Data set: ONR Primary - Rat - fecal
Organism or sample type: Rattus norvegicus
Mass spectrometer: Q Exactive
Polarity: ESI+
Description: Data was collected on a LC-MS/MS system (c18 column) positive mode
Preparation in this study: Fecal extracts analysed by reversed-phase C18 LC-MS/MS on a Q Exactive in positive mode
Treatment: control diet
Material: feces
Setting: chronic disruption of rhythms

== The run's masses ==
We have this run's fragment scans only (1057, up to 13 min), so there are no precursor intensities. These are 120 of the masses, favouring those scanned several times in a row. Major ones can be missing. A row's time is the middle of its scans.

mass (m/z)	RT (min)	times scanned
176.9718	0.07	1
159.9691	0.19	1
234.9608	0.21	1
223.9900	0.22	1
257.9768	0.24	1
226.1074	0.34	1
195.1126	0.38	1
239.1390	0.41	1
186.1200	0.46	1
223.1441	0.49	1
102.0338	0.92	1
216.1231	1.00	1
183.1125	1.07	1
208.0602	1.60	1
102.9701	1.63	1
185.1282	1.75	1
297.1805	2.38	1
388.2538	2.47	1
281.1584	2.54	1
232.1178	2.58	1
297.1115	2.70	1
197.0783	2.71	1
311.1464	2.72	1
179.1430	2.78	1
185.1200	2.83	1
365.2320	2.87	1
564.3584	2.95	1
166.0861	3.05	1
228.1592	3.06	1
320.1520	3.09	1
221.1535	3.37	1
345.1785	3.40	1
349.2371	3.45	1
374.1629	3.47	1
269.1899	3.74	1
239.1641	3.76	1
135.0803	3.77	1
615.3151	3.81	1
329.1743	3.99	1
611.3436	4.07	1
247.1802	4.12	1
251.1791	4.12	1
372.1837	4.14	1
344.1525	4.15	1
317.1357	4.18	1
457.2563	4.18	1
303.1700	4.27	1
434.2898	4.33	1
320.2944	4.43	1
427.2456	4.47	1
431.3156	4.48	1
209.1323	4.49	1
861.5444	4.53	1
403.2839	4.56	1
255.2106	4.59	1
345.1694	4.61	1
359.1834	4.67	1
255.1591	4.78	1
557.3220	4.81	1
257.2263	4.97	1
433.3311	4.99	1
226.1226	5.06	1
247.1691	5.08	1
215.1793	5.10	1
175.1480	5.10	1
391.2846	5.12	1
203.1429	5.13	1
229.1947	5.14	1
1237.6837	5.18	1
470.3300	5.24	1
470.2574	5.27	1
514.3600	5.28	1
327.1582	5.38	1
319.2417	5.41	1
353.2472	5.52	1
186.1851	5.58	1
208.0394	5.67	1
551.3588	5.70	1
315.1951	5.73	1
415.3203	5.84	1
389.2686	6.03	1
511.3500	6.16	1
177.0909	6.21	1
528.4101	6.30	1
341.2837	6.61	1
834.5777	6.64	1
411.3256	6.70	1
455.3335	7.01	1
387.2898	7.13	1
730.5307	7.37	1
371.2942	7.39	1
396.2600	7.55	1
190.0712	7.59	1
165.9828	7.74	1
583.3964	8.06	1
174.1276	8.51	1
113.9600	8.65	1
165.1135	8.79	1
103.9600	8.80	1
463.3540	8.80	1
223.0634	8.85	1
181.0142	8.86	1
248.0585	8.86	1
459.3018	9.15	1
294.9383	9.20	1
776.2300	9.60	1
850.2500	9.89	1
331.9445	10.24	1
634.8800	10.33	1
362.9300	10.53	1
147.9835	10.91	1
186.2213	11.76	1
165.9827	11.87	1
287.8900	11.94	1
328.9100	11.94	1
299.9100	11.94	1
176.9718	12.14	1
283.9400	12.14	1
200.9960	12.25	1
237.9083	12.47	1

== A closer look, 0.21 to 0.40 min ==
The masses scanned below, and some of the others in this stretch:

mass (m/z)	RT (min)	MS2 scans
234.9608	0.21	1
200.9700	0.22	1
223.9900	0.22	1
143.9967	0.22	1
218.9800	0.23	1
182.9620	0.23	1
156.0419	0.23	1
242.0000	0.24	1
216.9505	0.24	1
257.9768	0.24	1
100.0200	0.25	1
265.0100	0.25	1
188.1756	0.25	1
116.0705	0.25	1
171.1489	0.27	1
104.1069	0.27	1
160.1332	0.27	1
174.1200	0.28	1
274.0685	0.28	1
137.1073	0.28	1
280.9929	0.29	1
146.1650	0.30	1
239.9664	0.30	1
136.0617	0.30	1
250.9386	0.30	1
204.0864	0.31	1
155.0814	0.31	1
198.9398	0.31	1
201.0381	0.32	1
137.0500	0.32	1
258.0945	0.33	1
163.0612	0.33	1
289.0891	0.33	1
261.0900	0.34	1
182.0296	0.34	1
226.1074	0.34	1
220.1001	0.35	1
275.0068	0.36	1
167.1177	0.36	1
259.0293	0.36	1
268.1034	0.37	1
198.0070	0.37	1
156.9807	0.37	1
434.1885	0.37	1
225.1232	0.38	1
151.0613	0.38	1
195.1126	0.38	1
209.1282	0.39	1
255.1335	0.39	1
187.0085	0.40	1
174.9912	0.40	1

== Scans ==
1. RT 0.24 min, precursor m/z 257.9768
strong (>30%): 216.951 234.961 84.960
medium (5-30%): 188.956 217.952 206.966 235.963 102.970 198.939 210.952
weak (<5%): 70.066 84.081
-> Likely inorganic or metal-containing ion. Confidence 0.80.

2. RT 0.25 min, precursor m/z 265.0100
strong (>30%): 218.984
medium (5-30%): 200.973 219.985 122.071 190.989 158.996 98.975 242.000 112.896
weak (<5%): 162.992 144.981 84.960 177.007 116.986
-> Likely inorganic or metal-containing ion. Confidence 0.80.

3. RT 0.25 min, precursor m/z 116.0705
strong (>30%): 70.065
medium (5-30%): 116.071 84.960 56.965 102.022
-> Likely Proline, O=C(O)C1CCCN1 (C5H9NO2, [M+H]+). Confidence 0.87. Class: Carboxylic acids and derivatives. A better scan would help confirm this.
Possible structures for C5H9NO2 [M+H]+ (probability): Proline, O=C(O)C1CCCN1 (0.87); none of these (0.13)
Assigned peaks: 70.065 C4H8N+ pyrrolinium (proline/pyrrolidine immonium); 116.071 C5H10NO2+ (precursor)

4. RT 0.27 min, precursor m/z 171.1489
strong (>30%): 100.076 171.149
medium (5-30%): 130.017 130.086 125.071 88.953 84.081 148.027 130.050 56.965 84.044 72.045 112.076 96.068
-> Ion formula C9H19N2O+; adduct and structure open. A better scan would help confirm this. Confidence 0.96.
Assigned peaks: 72.045 C3H6NO+ (loss of C6H13N); 84.044 C4H6NO+ (loss of C5H13N); 84.081 C5H10N+ (loss of C4H9NO); 100.076 C5H10NO+ (loss of C4H9N); 112.076 C6H10NO+ (loss of C3H9N); 171.149 C9H19N2O+ (precursor)

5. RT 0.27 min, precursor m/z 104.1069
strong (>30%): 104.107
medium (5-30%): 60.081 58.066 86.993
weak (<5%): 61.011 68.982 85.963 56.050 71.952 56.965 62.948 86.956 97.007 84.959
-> Likely Choline, C[N+](C)(C)CCO (C5H14NO, [M]+). Confidence 0.88. Class: Organonitrogen compounds.
Possible structures for C5H14NO [M]+ (probability): Choline, C[N+](C)(C)CCO (0.88); none of these (0.12)
Assigned peaks: 56.050 C3H6N+; 58.066 C3H8N+ dimethyliminium; 60.081 C3H10N+ protonated trimethylamine; 104.107 C5H14NO+ (precursor)

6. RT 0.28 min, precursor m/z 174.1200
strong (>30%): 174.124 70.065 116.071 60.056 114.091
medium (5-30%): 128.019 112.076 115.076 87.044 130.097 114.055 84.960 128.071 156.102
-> No annotation.

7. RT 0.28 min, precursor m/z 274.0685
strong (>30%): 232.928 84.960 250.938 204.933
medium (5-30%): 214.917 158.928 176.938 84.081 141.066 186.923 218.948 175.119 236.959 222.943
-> Fragments with one fitting formula: 141.066 C6H9N2O2+, 84.081 C5H10N+. Often a marker: 84.081 (lysine or pipecolate immonium); isomers are possible.

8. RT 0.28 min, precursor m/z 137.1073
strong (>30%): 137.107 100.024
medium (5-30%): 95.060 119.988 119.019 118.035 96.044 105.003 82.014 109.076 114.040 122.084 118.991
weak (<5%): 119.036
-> C8H13N2+; most likely C8H12N2 as [M+H]+. No structure assigned.

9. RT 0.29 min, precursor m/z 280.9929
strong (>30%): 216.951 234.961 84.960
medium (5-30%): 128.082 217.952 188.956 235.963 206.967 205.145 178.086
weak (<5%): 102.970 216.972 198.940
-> Likely inorganic or metal-containing ion. Confidence 0.80.

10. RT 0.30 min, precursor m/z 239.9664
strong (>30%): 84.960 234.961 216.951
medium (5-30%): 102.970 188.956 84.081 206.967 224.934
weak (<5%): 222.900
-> Likely inorganic or metal-containing ion. Confidence 0.80.

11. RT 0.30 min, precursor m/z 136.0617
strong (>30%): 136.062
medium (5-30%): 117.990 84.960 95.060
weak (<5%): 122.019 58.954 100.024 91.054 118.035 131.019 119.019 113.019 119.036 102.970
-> Ion formula C5H6N5+; adduct and structure open.

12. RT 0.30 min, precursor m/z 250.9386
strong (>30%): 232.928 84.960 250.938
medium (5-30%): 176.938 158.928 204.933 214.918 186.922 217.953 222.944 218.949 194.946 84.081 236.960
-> Likely inorganic or metal-containing ion. Confidence 0.80.

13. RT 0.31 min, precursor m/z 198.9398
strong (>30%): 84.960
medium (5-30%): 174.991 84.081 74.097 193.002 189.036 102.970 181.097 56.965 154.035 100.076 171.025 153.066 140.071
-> Reads as calcium adduct ion (CaCH3O9+). Confidence 0.62.

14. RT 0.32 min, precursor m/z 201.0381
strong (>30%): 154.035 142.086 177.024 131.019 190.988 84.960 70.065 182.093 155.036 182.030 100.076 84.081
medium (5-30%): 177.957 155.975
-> Ion formula probably C7H6N4NaO2+. Another ion of the same compound would help confirm this. Some main peaks are unassigned, so the spectrum may be mixed.

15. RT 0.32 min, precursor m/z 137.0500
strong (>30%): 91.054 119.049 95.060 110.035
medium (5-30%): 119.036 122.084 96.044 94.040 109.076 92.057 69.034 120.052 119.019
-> Unknown.

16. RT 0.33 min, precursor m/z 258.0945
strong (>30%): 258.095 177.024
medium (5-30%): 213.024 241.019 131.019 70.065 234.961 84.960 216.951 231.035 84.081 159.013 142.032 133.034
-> Ion formula probably C9H17NNaO6+. Another ion of the same compound would help confirm this.

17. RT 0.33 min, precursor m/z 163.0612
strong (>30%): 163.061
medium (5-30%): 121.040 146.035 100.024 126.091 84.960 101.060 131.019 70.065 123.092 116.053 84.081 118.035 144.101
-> Ion formula probably C7H7N4O+. The call may need more than this one scan.

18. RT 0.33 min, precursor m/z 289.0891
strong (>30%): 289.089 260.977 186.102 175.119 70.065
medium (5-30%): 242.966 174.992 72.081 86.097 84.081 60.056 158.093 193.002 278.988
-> Fragments with one fitting formula: 86.097 C5H12N+, 84.081 C5H10N+, 72.081 C4H10N+, 70.065 C4H8N+. Often a marker: 86.097 (leucine or isoleucine immonium), 84.081 (lysine or pipecolate immonium), 70.065 (proline immonium); isomers are possible.

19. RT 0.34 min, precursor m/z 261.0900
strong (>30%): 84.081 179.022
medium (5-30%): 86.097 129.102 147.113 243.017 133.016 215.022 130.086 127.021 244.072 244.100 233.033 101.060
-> Ion formula probably C10H17N2O4S+. Another ion of the same compound would help confirm this. Confidence 0.67.
Assigned peaks: 84.081 C5H10N+; 86.097 C5H12N+; 101.060 C5H9O2+; 127.021 C6H7OS+; 129.102 C6H13N2O+; 130.086 C6H12NO2+; 147.113 C6H15N2O2+

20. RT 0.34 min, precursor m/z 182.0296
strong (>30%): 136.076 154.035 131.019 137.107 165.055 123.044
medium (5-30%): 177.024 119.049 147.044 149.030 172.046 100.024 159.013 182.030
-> Losses from the precursor: CO to 154.035.

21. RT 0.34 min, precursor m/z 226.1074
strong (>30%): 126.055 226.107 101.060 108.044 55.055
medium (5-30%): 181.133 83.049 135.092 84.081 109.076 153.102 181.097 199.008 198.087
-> C11H16NO4+; most likely C11H15NO4 as [M+H]+. No structure assigned. Confidence 0.80.
Possible structures for C11H15NO4 [M+H]+ (probability): 5-(3-hydroxy-2-methyl-4-oxo-1-pyridinyl)pentanoic acid, Cc1c(O)c(=O)ccn1CCCCC(=O)O (0.24); none of these (0.76)
Assigned peaks: 55.055 C4H7+; 83.049 C5H7O+; 84.081 C5H10N+; 101.060 C5H9O2+; 108.044 C6H6NO+; 126.055 C6H8NO2+; 226.107 C11H16NO4+ (precursor)

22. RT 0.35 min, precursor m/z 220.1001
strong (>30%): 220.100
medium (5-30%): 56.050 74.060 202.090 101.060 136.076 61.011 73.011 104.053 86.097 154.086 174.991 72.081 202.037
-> C9H18NO3S+; most likely C9H17NO3S as [M+H]+. No structure assigned. Confidence 0.76.
Assigned peaks: 56.050 C3H6N+; 61.011 C2H5S+; 72.081 C4H10N+; 73.011 C3H5S+; 74.060 C3H8NO+; 86.097 C5H12N+; 101.060 C5H9O2+; 104.053 C4H10NS+; 136.076 C8H10NO+; 154.086 C8H12NO2+; 202.090 C9H16NO2S+ (loss of H2O); 220.100 C9H18NO3S+ (precursor)

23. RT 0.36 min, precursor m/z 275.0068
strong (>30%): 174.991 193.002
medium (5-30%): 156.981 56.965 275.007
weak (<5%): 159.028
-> Likely metal adduct ion. Confidence 0.73.

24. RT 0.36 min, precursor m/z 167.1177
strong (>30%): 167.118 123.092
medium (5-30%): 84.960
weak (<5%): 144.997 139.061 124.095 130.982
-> Ion formula C9H15N2O+; adduct and structure open. A better scan would help confirm this. Confidence 0.97.
Assigned peaks: 123.092 C7H11N2+ (loss of C2H4O); 167.118 C9H15N2O+ (precursor)

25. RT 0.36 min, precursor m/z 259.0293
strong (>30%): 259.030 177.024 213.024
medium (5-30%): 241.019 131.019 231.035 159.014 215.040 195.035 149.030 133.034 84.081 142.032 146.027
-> Ranked ion formulas (unconfirmed): C10H12ClN2O2S+ 0.54; C9H12N2O3PS+ 0.14. The first would be C10H11ClN2O2S as [M+H]+. If C10H12ClN2O2S+: fragments: 241.019 C10H10ClN2OS+, 231.035 C9H12ClN2OS+, 215.040 C9H12ClN2S+, 213.024 C9H10ClN2S+, 177.024 C6H10ClN2S+, 146.027 C5H8NO2S+, 142.032 C6H8NOS+, 84.081 C5H10N+. Losses from the precursor: H2O to 241.019, CO to 231.035, CO2 to 215.040, CH2O2 to 213.024.

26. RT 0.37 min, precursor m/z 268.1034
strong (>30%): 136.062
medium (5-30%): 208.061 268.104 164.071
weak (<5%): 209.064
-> Likely Adenosine, Nc1ncnc2c1ncn2C1OC(CO)C(O)C1O (C10H13N5O4, [M+H]+). Confidence 0.72. Class: Purine nucleosides.
Possible structures for C10H13N5O4 [M+H]+ (probability): Adenosine, Nc1ncnc2c1ncn2C1OC(CO)C(O)C1O (0.72); none of these (0.28)
Assigned peaks: 136.062 C5H6N5+ protonated adenine; 268.104 C10H14N5O4+ (precursor)

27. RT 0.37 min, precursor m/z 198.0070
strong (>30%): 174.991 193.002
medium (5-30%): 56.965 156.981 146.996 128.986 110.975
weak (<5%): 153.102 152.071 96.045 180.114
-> Reads as calcium adduct ion (CaC6H8NO4+). Confidence 0.94.

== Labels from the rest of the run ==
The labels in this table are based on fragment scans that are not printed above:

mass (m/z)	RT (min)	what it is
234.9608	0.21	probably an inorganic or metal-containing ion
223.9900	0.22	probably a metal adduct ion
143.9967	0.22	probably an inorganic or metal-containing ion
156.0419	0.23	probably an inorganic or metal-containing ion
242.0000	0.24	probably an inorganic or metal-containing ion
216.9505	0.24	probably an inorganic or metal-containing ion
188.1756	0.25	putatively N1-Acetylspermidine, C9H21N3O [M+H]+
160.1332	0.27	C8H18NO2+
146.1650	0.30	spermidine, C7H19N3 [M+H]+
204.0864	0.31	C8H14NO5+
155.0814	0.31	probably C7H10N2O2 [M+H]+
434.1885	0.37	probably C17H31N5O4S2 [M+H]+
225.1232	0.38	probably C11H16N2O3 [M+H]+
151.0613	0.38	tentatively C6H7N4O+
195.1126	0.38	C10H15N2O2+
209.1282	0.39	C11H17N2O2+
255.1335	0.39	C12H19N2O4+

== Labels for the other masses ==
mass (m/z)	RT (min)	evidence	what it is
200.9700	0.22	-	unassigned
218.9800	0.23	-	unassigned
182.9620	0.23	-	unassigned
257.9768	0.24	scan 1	probably an inorganic or metal-containing ion
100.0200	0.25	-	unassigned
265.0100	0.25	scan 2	probably an inorganic or metal-containing ion
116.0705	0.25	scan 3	likely Proline, C5H9NO2 [M+H]+
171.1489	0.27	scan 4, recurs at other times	probably C9H19N2O+ (perhaps background, or a peak's tail)
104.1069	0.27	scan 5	likely Choline, C5H14NO [M]+
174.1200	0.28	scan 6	unassigned
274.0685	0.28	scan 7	unassigned
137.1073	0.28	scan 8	probably C8H12N2 [M+H]+
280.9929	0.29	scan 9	probably an inorganic or metal-containing ion
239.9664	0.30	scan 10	probably an inorganic or metal-containing ion
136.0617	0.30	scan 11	probably C5H6N5+
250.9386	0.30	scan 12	probably an inorganic or metal-containing ion
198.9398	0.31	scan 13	probably a calcium adduct ion
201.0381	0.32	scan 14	tentatively C7H6N4NaO2+ (the spectrum may be mixed)
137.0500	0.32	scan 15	unassigned
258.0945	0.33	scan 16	tentatively C9H17NNaO6+
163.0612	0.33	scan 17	tentatively C7H7N4O+
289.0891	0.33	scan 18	unassigned
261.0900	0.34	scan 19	tentatively C10H17N2O4S+
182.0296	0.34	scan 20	unassigned
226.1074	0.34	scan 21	probably C11H15NO4 [M+H]+
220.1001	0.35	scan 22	probably C9H17NO3S [M+H]+
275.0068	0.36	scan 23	probably a metal adduct ion
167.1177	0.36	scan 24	probably C9H15N2O+
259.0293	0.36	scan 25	unassigned
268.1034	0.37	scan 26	likely Adenosine, C10H13N5O4 [M+H]+
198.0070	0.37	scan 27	probably a calcium adduct ion
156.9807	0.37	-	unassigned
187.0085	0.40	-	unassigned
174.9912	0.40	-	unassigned